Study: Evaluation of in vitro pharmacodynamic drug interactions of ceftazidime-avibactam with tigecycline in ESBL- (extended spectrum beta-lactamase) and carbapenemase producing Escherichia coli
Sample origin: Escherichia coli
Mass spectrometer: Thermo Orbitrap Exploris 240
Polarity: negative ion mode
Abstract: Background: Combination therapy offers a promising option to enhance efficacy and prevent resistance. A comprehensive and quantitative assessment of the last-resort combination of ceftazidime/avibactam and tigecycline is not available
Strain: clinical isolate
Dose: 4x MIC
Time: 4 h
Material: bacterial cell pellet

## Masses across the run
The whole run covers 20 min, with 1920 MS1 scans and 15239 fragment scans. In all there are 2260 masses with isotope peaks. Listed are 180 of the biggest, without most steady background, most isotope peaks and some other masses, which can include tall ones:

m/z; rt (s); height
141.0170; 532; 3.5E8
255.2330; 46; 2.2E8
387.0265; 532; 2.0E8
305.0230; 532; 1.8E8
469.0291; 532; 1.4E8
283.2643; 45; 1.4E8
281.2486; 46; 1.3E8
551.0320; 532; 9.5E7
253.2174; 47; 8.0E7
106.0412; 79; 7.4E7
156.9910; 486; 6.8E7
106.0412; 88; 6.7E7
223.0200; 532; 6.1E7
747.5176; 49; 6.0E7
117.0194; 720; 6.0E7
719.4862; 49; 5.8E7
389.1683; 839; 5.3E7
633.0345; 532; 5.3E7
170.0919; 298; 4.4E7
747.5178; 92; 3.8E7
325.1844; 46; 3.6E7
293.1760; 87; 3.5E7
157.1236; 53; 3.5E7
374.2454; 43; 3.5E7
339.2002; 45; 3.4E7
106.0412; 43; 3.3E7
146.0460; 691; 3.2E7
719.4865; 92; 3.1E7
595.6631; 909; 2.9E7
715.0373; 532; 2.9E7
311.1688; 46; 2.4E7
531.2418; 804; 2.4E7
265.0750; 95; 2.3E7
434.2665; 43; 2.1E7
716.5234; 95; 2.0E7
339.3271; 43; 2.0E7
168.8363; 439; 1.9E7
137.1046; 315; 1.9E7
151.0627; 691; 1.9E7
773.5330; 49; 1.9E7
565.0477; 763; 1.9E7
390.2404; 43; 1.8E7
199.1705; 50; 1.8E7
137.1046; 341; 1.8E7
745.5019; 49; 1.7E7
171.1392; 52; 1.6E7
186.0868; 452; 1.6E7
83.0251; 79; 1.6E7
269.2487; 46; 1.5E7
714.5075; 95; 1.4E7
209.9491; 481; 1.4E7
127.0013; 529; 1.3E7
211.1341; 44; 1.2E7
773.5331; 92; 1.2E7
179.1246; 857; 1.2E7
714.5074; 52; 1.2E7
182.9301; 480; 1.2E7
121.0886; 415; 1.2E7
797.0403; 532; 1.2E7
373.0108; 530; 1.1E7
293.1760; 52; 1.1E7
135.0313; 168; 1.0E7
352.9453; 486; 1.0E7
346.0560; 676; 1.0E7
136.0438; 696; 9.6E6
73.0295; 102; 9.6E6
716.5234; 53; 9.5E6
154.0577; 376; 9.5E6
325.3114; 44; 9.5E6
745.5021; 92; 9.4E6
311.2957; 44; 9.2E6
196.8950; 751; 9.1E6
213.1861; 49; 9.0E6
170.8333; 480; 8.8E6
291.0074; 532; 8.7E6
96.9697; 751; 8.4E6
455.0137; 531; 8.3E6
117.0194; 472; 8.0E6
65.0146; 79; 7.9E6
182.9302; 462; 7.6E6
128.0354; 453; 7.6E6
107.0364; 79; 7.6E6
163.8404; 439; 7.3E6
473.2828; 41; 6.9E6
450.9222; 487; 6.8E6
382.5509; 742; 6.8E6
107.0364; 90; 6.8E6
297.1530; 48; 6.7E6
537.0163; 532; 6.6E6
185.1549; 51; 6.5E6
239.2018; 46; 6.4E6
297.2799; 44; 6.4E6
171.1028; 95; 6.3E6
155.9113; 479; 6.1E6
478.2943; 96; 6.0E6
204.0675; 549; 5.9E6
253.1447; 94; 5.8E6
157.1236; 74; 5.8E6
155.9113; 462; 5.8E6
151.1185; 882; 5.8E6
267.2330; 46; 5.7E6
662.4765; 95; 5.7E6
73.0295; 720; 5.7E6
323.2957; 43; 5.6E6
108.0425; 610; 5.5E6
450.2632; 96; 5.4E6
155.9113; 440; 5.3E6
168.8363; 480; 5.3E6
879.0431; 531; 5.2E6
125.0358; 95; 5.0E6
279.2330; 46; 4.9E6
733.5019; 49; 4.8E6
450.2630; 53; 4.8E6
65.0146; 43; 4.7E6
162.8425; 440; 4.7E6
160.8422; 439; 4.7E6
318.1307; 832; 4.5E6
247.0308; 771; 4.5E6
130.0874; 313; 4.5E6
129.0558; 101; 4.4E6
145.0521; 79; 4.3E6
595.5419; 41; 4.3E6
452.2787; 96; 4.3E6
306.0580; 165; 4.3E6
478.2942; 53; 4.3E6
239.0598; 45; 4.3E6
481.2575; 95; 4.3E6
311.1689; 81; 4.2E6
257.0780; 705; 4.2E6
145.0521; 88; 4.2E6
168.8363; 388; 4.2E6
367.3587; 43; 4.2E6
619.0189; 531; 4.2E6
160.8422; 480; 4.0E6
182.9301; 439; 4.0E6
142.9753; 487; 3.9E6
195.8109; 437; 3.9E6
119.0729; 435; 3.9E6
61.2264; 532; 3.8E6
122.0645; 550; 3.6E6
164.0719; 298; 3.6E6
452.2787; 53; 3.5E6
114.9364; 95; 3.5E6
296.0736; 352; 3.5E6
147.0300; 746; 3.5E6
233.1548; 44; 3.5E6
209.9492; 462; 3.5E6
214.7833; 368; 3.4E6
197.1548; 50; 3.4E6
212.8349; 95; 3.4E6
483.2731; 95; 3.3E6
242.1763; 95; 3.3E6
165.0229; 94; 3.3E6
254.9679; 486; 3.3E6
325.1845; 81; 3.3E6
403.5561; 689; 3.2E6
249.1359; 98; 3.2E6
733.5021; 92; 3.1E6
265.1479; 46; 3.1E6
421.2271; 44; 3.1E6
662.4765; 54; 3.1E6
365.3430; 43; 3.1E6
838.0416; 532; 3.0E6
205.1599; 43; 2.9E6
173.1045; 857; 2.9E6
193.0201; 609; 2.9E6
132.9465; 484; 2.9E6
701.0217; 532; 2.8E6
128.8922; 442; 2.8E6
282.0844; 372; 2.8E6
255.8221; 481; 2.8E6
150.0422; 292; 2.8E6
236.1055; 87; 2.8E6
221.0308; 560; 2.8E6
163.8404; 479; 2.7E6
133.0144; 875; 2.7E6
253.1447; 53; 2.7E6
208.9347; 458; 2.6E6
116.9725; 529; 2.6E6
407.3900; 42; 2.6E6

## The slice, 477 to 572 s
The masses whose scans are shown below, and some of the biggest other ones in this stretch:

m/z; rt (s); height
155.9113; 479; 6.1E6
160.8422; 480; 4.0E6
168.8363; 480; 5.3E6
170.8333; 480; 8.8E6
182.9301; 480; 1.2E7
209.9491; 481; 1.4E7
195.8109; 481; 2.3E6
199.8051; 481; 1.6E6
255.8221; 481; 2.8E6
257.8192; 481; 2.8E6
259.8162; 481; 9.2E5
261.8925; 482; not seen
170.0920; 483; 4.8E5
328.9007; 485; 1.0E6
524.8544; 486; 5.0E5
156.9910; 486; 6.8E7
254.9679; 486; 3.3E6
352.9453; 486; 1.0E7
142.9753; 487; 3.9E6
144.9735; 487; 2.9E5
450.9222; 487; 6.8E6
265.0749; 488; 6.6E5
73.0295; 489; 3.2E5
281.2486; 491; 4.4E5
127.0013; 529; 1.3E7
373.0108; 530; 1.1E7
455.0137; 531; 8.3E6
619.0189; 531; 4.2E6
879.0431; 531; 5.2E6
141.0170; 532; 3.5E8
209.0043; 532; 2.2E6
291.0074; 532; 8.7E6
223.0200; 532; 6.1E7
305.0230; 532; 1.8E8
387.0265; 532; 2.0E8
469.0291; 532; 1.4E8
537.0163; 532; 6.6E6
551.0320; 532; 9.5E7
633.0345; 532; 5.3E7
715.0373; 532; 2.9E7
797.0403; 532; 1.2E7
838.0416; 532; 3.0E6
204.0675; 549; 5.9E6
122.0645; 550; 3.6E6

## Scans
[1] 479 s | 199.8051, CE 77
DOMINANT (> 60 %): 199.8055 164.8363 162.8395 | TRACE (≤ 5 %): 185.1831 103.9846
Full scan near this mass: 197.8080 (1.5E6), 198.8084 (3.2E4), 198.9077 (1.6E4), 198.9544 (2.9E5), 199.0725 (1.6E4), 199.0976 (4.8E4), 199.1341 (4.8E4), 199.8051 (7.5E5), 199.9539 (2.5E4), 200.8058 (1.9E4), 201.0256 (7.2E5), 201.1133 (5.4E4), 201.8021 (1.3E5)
Likely inorganic or metal-containing ion.

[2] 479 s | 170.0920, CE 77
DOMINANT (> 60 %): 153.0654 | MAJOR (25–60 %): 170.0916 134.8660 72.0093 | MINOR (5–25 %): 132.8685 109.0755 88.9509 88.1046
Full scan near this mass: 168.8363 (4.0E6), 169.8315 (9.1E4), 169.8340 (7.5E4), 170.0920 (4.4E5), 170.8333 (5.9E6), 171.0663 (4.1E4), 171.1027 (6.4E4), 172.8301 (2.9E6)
Mass differences fit NH3 to 153.0654.

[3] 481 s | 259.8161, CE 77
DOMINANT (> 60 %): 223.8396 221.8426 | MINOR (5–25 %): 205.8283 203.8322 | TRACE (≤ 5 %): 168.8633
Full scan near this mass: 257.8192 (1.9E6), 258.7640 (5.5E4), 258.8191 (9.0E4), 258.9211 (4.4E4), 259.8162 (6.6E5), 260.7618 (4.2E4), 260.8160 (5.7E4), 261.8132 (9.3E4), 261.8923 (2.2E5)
Likely inorganic or metal-containing ion.

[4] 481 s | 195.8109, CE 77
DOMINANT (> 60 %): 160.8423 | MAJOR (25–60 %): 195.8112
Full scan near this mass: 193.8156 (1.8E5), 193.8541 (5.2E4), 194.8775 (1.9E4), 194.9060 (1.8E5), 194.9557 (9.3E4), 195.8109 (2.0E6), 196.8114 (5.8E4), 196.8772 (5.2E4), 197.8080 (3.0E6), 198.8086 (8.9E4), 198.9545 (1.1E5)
Likely inorganic or metal-containing ion. A better scan would help confirm this.

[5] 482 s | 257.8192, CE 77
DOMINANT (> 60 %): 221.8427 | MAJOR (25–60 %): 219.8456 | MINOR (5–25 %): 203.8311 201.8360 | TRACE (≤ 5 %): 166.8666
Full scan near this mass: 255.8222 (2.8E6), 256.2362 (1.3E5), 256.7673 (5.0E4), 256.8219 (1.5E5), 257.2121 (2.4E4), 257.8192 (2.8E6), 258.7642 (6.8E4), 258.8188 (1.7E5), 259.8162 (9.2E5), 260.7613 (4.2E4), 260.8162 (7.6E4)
Likely inorganic or metal-containing ion.

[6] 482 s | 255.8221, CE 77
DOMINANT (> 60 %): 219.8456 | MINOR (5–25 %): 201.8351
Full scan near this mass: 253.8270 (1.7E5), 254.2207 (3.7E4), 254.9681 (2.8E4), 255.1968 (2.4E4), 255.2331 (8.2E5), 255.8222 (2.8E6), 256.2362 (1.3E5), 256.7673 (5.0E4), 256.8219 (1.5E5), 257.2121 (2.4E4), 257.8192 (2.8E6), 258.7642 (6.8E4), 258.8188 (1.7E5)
Likely inorganic or metal-containing ion.

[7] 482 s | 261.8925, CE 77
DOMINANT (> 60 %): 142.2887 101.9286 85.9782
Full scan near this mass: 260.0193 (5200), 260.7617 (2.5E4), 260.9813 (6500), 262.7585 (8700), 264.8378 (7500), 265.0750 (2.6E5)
Likely inorganic or metal-containing ion. A better scan would help confirm this.

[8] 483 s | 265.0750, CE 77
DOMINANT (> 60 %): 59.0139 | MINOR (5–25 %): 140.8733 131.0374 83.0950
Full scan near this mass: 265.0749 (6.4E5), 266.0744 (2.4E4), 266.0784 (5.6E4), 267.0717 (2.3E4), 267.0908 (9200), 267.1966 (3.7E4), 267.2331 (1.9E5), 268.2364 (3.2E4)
Ion formula probably C10H17O6S-. A better scan would help confirm this.
Fragment ions:
59.0139 C2H3O2-

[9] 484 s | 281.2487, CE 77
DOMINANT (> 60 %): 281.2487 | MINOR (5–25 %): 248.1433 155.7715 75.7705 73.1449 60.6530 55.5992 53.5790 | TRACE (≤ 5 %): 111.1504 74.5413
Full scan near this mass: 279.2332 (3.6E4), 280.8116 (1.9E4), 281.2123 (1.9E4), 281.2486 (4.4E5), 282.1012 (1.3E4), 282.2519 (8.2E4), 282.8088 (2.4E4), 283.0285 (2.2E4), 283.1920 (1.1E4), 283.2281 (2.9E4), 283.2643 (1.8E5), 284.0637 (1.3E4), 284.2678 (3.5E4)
Composition C18H33O2-; not identified further. A better scan would help confirm this.

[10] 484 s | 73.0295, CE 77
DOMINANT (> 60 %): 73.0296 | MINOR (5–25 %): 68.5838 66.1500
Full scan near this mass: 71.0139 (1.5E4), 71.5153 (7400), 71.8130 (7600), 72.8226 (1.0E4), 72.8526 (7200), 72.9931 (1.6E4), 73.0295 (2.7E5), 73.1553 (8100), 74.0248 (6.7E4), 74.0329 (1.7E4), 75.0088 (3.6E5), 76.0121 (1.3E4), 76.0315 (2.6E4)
Composition C3H5O2-; not identified further. A better scan would help confirm this.

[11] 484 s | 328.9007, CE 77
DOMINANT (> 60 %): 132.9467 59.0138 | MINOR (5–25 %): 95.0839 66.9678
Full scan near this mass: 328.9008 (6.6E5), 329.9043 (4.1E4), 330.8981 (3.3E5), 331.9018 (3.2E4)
Reads as salt cluster ion (C4H9O8ClPK2-).

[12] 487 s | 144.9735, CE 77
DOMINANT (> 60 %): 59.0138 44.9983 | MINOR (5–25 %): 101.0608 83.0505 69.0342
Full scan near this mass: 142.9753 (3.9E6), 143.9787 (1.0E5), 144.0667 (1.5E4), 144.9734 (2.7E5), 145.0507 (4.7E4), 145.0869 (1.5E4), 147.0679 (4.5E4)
Not annotated.

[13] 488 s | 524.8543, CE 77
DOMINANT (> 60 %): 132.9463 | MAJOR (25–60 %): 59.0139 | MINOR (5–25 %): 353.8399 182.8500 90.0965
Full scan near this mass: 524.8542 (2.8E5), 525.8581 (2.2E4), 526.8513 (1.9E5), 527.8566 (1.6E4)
Likely inorganic or metal-containing ion.

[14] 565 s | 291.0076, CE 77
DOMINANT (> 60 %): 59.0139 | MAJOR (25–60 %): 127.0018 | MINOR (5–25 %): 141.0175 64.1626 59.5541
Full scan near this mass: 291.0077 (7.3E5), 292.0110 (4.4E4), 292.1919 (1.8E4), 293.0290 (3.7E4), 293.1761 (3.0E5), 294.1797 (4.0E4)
Composition C7H14Cl2N2O4P-; not identified further. A better scan would help confirm this.

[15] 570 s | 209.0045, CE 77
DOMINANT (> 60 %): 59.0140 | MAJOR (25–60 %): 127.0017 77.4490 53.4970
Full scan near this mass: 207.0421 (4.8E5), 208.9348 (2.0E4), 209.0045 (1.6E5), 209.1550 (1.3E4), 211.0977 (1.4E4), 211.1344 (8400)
Reads as salt cluster ion (C5H7O6Na2-).

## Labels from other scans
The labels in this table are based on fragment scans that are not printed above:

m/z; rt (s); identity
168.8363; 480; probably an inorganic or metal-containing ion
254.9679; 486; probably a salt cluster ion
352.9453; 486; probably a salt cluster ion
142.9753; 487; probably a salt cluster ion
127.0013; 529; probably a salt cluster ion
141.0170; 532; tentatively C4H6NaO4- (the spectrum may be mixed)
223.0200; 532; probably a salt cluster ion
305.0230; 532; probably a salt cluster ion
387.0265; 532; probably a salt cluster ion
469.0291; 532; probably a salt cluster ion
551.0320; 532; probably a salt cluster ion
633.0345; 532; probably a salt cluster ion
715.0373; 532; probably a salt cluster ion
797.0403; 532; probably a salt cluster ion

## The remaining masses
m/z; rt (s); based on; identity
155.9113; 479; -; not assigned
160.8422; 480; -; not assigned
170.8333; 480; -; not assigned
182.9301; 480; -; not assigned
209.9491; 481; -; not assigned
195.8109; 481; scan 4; probably an inorganic or metal-containing ion
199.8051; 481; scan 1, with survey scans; probably an isotope peak of 197.8080
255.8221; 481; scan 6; probably an inorganic or metal-containing ion
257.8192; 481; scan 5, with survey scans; probably an isotope peak of 255.8221
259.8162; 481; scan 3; probably an inorganic or metal-containing ion
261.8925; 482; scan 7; probably an inorganic or metal-containing ion (not in the survey scan, so doubtful)
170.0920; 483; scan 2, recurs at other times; not assigned (perhaps background, or a peak's tail)
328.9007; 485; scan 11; probably a salt cluster ion
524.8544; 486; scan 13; probably an inorganic or metal-containing ion
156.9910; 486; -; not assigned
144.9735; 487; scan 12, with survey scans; probably an isotope peak of 142.9753
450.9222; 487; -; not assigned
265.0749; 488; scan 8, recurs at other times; tentatively C10H17O6S- (perhaps background, or a peak's tail)
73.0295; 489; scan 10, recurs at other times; probably C3H5O2- (perhaps background, or a peak's tail)
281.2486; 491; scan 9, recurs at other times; probably C18H33O2- (perhaps background, or a peak's tail)
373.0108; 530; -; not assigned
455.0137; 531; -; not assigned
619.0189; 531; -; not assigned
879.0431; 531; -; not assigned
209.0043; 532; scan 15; probably a salt cluster ion
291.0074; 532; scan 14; probably C7H14Cl2N2O4P-
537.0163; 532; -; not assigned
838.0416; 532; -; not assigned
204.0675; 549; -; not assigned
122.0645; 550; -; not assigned